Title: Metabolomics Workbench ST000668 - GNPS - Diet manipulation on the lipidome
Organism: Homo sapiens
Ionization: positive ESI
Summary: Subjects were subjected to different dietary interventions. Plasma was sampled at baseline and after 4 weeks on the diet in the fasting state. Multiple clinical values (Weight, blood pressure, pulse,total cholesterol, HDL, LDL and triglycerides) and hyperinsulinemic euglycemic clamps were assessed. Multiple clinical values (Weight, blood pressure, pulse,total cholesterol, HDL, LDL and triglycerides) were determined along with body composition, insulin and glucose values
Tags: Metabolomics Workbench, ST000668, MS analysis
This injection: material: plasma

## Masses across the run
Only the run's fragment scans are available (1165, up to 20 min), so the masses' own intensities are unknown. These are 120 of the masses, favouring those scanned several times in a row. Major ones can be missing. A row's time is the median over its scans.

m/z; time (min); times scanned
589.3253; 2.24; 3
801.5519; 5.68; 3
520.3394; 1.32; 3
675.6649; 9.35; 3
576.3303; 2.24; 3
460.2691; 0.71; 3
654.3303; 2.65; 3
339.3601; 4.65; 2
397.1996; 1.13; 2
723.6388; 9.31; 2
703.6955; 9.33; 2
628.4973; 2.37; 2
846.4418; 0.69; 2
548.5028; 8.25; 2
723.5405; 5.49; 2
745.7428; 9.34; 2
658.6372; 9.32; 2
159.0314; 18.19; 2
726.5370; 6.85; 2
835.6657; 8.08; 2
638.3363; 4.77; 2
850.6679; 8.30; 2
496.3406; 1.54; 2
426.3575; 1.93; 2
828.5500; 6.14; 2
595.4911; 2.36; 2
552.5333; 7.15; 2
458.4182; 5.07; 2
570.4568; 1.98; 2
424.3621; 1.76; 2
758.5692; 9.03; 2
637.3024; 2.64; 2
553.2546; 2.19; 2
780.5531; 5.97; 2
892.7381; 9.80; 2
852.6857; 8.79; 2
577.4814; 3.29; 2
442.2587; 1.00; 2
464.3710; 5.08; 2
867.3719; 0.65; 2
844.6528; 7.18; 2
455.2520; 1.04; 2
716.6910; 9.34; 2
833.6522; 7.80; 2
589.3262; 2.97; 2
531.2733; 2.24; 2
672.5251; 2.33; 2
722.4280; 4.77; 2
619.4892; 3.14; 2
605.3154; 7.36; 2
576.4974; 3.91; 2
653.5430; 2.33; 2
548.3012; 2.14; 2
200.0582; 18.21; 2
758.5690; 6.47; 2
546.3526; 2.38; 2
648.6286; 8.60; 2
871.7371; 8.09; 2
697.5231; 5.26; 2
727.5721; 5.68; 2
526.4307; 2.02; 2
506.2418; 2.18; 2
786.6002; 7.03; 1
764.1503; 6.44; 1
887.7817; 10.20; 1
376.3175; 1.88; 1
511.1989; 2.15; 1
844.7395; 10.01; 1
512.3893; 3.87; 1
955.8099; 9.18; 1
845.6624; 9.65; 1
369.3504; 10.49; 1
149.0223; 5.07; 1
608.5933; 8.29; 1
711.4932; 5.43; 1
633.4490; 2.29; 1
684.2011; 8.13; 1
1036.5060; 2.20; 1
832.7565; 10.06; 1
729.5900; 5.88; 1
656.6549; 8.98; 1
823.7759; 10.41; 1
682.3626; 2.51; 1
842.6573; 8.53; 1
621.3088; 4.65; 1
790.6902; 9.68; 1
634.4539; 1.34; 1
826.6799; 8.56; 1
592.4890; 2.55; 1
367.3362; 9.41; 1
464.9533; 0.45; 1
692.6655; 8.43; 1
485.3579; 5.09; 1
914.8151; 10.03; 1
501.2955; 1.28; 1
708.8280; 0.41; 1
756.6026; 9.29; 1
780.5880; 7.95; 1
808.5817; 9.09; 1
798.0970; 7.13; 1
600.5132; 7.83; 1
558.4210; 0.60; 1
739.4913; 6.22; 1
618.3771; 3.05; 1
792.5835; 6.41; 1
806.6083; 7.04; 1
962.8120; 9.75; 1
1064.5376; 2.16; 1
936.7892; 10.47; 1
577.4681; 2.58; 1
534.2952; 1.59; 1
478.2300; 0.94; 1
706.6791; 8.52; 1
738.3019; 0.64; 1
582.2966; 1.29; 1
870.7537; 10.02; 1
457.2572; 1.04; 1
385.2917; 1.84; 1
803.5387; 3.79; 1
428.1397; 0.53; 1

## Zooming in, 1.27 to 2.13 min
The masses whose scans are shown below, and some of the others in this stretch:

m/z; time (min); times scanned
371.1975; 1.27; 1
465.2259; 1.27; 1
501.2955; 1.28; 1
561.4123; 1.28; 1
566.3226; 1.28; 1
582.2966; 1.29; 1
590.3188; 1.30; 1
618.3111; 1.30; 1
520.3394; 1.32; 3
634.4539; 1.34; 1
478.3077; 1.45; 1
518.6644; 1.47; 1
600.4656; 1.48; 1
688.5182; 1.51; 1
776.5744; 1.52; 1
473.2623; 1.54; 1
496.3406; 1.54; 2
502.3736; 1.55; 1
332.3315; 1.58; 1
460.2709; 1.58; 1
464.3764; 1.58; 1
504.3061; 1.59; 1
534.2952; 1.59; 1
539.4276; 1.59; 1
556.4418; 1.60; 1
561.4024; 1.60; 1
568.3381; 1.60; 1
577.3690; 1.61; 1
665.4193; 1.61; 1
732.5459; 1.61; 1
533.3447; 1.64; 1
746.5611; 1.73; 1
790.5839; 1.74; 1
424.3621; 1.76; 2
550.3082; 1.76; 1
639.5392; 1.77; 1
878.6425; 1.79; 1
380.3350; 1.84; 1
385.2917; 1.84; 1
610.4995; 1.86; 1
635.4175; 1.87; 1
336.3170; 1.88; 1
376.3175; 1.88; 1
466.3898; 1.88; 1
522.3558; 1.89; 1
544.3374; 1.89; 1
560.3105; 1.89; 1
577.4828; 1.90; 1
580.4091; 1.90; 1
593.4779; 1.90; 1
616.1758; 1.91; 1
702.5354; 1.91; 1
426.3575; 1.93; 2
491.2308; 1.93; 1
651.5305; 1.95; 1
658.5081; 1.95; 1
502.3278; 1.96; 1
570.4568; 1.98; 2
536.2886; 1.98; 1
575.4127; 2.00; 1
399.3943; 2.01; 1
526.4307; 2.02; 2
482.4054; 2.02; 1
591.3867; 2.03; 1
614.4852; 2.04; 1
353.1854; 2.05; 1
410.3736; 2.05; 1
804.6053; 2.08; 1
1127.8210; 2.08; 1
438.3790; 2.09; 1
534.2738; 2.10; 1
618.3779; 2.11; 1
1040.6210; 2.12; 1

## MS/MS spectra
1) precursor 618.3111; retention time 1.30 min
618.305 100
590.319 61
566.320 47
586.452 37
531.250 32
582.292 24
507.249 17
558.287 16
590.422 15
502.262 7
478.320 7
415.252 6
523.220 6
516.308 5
Losses from the precursor: CO to 590.319, 2 H2O to 582.292.

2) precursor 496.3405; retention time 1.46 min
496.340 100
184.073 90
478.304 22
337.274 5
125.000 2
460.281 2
Composition C24H51NO7P+; not identified further. May be an in-source fragment.
Fragment ions:
m/z 184.073 C5H15NO4P+
m/z 337.274 C21H37O3+
m/z 496.340 C24H51NO7P+ precursor

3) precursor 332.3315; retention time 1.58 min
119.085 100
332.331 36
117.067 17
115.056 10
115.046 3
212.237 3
Composition C23H42N+; not identified further.
Fragment ions:
m/z 119.085 C9H11+
m/z 332.331 C23H42N+ precursor
Possible structures (probability):
dodecyl-[(4-ethylphenyl)methyl]-dimethylazanium, CCCCCCCCCCCC[N+](C)(C)Cc1ccc(CC)cc1 as [M]+, p=37%
N-[(2,3-dimethylphenyl)methyl]tetradecan-1-amine, CCCCCCCCCCCCCCNCc1cccc(C)c1C as [M+H]+, p=3%
N-[(3,5-dimethylphenyl)methyl]tetradecan-1-amine, CCCCCCCCCCCCCCNCc1cc(C)cc(C)c1 as [M+H]+, p=3%
not listed, p=57%

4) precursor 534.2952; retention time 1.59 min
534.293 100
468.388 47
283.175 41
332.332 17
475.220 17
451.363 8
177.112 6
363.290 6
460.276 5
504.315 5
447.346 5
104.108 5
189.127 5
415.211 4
Ion formula probably C24H50KNO7P+. A better scan would help confirm this.

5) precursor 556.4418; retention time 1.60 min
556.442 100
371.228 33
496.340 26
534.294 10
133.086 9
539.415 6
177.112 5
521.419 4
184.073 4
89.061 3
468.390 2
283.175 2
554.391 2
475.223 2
Tentatively Octaethylene glycol monododecyl ether, CCCCCCCCCCCCOCCOCCOCCOCCOCCOCCOCCOCCO or a related isomer (C28H58O9, [M+NH4]+).
Fragment ions:
m/z 133.086 C6H13O3+
m/z 177.112 C8H17O4+
m/z 283.175 C12H27O7+
m/z 371.228 C16H35O9+
m/z 539.415 C28H59O9+
m/z 556.442 C28H62NO9+ precursor

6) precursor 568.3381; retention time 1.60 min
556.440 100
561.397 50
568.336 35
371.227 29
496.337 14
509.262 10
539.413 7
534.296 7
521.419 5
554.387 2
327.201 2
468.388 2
Ion formula probably C28H52NNaO7P+. A better scan would help confirm this. Much of the strong signal is not assigned to this ion.

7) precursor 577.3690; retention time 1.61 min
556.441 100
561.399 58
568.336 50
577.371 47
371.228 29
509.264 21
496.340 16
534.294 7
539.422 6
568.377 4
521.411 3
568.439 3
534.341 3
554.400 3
Appears at about the same time as scan 5, and together they fit one molecule, C28H58O9, as [M+NH4]+ there and [M+K]+ here. That would make the ion C28H58KO9+.

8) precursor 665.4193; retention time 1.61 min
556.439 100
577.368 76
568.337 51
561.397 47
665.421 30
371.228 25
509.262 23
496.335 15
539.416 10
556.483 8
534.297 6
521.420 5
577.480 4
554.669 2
Ion formula probably C32H66KO11+. This ion alone may not settle the call.
Fragment ions:
m/z 371.228 C16H35O9+
m/z 539.416 C28H59O9+
m/z 561.397 C30H57O9+
m/z 577.368 C28H58KO9+
m/z 665.421 C32H66KO11+ precursor

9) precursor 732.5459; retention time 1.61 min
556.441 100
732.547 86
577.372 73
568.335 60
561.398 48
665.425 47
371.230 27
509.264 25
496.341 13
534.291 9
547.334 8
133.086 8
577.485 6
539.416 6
Ion formula probably C36H78NO13+. A better scan would help confirm this.

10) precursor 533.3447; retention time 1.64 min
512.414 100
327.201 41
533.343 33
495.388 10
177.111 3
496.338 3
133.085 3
Composition C26H54KO8+; not identified further. This ion alone may not settle the call. Much of the strong signal is not assigned to this ion.

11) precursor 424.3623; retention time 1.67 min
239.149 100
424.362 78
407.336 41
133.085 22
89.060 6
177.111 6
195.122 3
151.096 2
Likely Laureth-5, CCCCCCCCCCCCOCCOCCOCCOCCOCCO or a close isomer (C22H46O6, [M+NH4]+).
Fragment ions:
m/z 239.149 C10H23O6+
m/z 407.336 C22H47O6+
m/z 424.362 C22H50NO6+ precursor

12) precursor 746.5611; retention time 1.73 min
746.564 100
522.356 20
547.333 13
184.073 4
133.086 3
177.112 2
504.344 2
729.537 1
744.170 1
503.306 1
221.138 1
Ion formula probably C37H80NO13+. A better scan would help confirm this.
Fragment ions:
m/z 133.086 C6H13O3+
m/z 177.112 C8H17O4+
m/z 547.333 C24H51O13+
m/z 729.537 C37H77O13+
m/z 746.564 C37H80NO13+ precursor
Possible structures for C37H76O13 [M+NH4]+ (probability):
CCCCCCCCCCCCCOCCOCCOCCOCCOCCOCCOCCOCCOCCOCCOCCOCCO, p=26%
CC(C)CCCCCCCCCCOCCOCCOCCOCCOCCOCCOCCOCCOCCOCCOCCOCCO, p=3%
not listed, p=71%

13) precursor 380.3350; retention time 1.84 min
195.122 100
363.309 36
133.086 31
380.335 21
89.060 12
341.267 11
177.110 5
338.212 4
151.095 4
Likely 3,6,9,12-Tetraoxatetracosan-1-ol, CCCCCCCCCCCCOCCOCCOCCOCCO or a close isomer (C20H42O5, [M+NH4]+).
Fragment ions:
m/z 195.122 C8H19O5+
m/z 363.309 C20H43O5+
m/z 380.335 C20H46NO5+ precursor

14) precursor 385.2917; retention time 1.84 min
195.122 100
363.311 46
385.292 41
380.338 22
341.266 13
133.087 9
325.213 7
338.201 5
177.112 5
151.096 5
Elutes with scan 13, and together they fit one molecule, C20H42O5, as [M+NH4]+ there and [M+Na]+ here. Likely 3,6,9,12-Tetraoxatetracosan-1-ol, CCCCCCCCCCCCOCCOCCOCCOCCO or a close isomer (C20H42O5, [M+Na]+).
Fragment ions:
m/z 151.096 C6H15O4+
m/z 195.122 C8H19O5+
m/z 385.292 C20H42NaO5+ precursor

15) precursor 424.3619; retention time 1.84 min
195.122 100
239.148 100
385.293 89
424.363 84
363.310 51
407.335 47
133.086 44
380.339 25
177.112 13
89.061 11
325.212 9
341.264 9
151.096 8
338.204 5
Tentatively Laureth-5, CCCCCCCCCCCCOCCOCCOCCOCCOCCO or a related isomer (C22H46O6, [M+NH4]+). A better scan would help confirm this.
Fragment ions:
m/z 151.096 C6H15O4+
m/z 195.122 C8H19O5+
m/z 239.148 C10H23O6+
m/z 363.310 C20H43O5+
m/z 407.335 C22H47O6+
m/z 424.363 C22H50NO6+ precursor

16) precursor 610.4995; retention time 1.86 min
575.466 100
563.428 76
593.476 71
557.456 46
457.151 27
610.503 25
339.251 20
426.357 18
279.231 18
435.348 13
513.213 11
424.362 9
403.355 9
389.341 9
Ion C36H68NO6+, likely [M+NH4]+ of C36H64O6; structure open.
Fragment ions:
m/z 279.231 C18H31O2+
m/z 339.251 C20H35O4+
m/z 389.341 C26H45O2+
m/z 403.355 C27H47O2+
m/z 426.357 C25H48NO4+
m/z 435.348 C27H47O4+
m/z 557.456 C36H61O4+
m/z 575.466 C36H63O5+
m/z 593.476 C36H65O6+
m/z 610.503 C36H68NO6+ precursor

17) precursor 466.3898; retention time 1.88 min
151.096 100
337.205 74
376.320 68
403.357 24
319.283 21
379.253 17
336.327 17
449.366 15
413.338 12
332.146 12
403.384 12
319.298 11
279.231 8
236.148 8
Ion formula probably C28H52NO4+. A better scan would help confirm this.
Fragment ions:
m/z 151.096 C6H15O4+
m/z 279.231 C18H31O2+
m/z 319.283 C18H39O4+
m/z 319.298 C22H39O+
m/z 336.327 C22H42NO+
m/z 376.320 C24H42NO2+
m/z 403.357 C27H47O2+

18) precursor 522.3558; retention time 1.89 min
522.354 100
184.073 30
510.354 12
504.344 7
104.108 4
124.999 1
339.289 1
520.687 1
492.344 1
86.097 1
[M+H]+ of LPC 18:1, C26H52NO7P (rule-based lipid annotation). The chain is known only by its carbons and double bonds.
Fragment ions:
m/z 104.108 C5H14NO+
m/z 184.073 C5H15NO4P+
m/z 504.344 C26H51NO6P+
m/z 522.354 C26H53NO7P+ precursor

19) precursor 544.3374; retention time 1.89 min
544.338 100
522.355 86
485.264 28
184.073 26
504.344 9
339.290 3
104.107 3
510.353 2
Comes out with scan 18, and together they fit one molecule, C26H52NO7P, as [M+H]+ there and [M+Na]+ here. The ion is then C26H52NNaO7P+.

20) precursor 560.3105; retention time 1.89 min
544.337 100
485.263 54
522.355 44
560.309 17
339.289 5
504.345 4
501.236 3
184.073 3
Comes out with scan 18, and the two masses fit one molecule, C26H52NO7P, as [M+H]+ there and [M+K]+ here. The ion is then C26H52KNO7P+.

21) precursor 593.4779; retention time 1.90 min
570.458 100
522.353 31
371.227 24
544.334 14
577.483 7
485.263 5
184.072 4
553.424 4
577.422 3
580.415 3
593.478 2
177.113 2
Ion formula probably C36H65O6+. A better scan would help confirm this. Much of the strong signal is not assigned to this ion.

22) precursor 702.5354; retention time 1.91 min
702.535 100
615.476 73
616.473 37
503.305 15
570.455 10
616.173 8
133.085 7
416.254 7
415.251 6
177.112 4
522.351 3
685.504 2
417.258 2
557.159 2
Ion formula probably C35H76NO12+. The call may need more than this one scan.

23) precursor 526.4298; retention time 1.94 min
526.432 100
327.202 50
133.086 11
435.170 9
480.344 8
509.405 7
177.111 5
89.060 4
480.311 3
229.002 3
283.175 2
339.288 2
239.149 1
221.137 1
Ion C27H60NO8+, likely [M+NH4]+ of C27H56O8; structure open.
Fragment ions:
m/z 327.202 C14H31O8+
m/z 509.405 C27H57O8+
m/z 526.432 C27H60NO8+ precursor

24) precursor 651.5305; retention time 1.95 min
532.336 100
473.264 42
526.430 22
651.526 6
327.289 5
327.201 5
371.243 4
Ion formula probably C38H71N2O6+. This ion alone may not settle the call. Much of the strong signal is not assigned to this ion.

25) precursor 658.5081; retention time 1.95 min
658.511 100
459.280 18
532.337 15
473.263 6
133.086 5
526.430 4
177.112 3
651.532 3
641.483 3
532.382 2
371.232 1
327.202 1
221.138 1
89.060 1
Ion formula probably C33H72NO11+. A better scan would help confirm this.

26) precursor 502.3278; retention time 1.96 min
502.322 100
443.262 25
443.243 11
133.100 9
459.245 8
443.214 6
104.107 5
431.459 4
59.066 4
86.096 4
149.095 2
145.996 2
Fragments with one fitting formula: 133.100 C10H13+, 104.107 C5H14NO+, 86.096 C5H12N+.

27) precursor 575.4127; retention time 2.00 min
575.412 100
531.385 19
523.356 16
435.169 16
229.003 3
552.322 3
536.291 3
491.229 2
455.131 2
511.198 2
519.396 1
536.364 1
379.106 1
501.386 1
Composition C29H60NaO9+; not identified further. This ion alone may not settle the call.

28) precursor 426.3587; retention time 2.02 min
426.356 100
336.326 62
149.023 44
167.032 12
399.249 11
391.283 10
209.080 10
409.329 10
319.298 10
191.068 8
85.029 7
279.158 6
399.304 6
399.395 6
Ion formula probably C25H48NO4+.

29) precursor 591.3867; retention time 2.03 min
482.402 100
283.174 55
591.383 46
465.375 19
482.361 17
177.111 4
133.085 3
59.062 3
Ion formula probably C29H60KO9+. This ion alone may not settle the call.

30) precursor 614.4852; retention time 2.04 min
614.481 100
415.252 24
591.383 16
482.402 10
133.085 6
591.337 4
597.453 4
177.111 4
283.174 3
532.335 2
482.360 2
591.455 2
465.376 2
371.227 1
Tentatively CCCCCCCCCCCCCOCCOCCOCCOCCOCCOCCOCCOCCOCCO or a related isomer (C31H64O10, [M+NH4]+).
Fragment ions:
m/z 133.085 C6H13O3+
m/z 177.111 C8H17O4+
m/z 283.174 C12H27O7+
m/z 371.227 C16H35O9+
m/z 415.252 C18H39O10+
m/z 465.376 C25H53O7+
m/z 597.453 C31H65O10+
m/z 614.481 C31H68NO10+ precursor
Possible structures for C31H64O10 [M+NH4]+ (probability):
CCCCCCCCCCCCCOCCOCCOCCOCCOCCOCCOCCOCCOCCO, p=34%
CC(C)CCCCCCCCCCOCCOCCOCCOCCOCCOCCOCCOCCOCCO, p=10%
not listed, p=56%

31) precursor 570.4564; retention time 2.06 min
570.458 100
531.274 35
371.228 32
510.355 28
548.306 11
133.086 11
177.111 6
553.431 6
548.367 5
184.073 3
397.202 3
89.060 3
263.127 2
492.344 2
Ion C29H64NO9+, likely [M+NH4]+ of C29H60O9; structure open.

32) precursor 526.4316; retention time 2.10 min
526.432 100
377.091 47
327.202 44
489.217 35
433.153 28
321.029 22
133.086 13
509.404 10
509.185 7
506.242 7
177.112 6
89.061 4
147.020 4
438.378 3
Ion C27H60NO8+, likely [M+NH4]+ of C27H56O8; structure open.

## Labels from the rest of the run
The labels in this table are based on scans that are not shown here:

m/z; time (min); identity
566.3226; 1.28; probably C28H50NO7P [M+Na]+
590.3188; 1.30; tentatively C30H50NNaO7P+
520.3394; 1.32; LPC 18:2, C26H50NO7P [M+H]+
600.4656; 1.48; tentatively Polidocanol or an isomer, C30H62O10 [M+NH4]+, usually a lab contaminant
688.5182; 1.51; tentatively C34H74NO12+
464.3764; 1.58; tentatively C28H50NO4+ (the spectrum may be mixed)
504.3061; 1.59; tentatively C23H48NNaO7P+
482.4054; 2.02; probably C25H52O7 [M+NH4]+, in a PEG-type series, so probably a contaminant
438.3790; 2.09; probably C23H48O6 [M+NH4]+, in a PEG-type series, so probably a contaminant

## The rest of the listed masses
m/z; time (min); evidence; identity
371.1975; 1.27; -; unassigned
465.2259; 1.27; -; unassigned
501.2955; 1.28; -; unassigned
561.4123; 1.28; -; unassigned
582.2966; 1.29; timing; probably [M+K]+ of the molecule that gives 566.3226 (C28H50NO7P)
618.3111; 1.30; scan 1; unassigned
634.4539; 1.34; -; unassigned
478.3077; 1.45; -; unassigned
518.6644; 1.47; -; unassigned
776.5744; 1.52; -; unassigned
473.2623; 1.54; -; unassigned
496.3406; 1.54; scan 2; C24H51NO7P+
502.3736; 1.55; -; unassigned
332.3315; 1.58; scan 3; C23H42N+
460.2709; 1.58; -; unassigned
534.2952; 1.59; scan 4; tentatively C24H50KNO7P+
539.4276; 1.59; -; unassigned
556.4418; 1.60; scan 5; tentatively Octaethylene glycol monododecyl ether or an isomer, C28H58O9 [M+NH4]+, usually a lab contaminant
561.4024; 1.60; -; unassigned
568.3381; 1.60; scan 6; tentatively C28H52NNaO7P+ (the spectrum may be mixed)
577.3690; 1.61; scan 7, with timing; probably [M+K]+ of the molecule that gives 556.4418 (tentatively Octaethylene glycol monododecyl ether or an isomer), usually a lab contaminant
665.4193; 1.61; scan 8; tentatively C32H66KO11+
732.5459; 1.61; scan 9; tentatively C36H78NO13+
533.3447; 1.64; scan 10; probably C26H54KO8+ (the spectrum may be mixed)
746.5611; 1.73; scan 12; tentatively C37H80NO13+, in a PEG-type series, so probably a contaminant
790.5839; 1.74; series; likely an ethoxylated polymer, in a series 44.026 Da apart in neutral mass
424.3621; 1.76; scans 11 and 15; likely Laureth-5 or an isomer, C22H46O6 [M+NH4]+, usually a lab contaminant
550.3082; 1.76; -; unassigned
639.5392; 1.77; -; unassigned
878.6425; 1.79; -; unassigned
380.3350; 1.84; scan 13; likely 3,6,9,12-Tetraoxatetracosan-1-ol or an isomer, C20H42O5 [M+NH4]+, usually a lab contaminant
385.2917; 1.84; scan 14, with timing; probably [M+Na]+ of the molecule that gives 380.3350 (likely 3,6,9,12-Tetraoxatetracosan-1-ol or an isomer), usually a lab contaminant
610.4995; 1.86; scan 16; probably C36H64O6 [M+NH4]+
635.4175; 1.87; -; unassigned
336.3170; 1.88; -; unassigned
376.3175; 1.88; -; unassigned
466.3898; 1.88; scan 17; tentatively C28H52NO4+
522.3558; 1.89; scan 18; LPC 18:1, C26H52NO7P [M+H]+
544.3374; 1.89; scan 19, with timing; probably [M+Na]+ of the molecule that gives 522.3558 (LPC 18:1)
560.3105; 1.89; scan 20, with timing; probably [M+K]+ of the molecule that gives 522.3558 (LPC 18:1)
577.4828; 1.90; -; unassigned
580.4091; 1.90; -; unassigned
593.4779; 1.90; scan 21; tentatively C36H65O6+ (the spectrum may be mixed)
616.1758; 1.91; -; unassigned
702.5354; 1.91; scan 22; tentatively C35H76NO12+, in a PEG-type series, so probably a contaminant
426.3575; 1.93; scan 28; tentatively C25H48NO4+
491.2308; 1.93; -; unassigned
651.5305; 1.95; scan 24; tentatively C38H71N2O6+ (the spectrum may be mixed)
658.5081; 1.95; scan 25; tentatively C33H72NO11+, in a PEG-type series, so probably a contaminant
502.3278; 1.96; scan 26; unassigned
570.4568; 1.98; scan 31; probably C29H60O9 [M+NH4]+, in a PEG-type series, so probably a contaminant
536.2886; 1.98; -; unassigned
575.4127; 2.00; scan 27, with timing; probably [M+Na]+ of the molecule that gives 570.4568 (C29H60O9), in a PEG-type series, so probably a contaminant
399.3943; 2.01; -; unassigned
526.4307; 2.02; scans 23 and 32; probably C27H56O8 [M+NH4]+, in a PEG-type series, so probably a contaminant
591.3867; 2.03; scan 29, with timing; probably [M+K]+ of the molecule that gives 570.4568 (C29H60O9), in a PEG-type series, so probably a contaminant
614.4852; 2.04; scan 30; tentatively CCCCCCCCCCCCCOCCOCCOCCOCCOCCOCCOCCOCCOCCO or an isomer, C31H64O10 [M+NH4]+, usually a lab contaminant
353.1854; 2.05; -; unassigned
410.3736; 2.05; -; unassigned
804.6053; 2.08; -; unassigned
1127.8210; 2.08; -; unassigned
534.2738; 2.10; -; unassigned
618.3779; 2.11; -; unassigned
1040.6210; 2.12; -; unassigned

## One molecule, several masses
- At 1.28 min, 2 masses probably come from one molecule, C28H50NO7P: 566.3226 [M+Na]+ and 582.2966 [M+K]+.
- At 1.60 min, 2 masses probably come from one molecule, tentatively Octaethylene glycol monododecyl ether or an isomer (C28H58O9), usually a lab contaminant: 556.4418 [M+NH4]+ and 577.3690 [M+K]+.
- At 1.84 min, 2 masses probably come from one molecule, likely 3,6,9,12-Tetraoxatetracosan-1-ol or an isomer (C20H42O5), usually a lab contaminant: 380.3350 [M+NH4]+ and 385.2917 [M+Na]+.
- At 1.89 min, 3 masses probably come from one molecule, LPC 18:1 (C26H52NO7P): 522.3558 [M+H]+, 544.3374 [M+Na]+ and 560.3105 [M+K]+.
- At 1.98 min, 3 masses probably come from one molecule, C29H60O9, in a PEG-type series, so probably a contaminant: 570.4568 [M+NH4]+, 575.4127 [M+Na]+ and 591.3867 [M+K]+.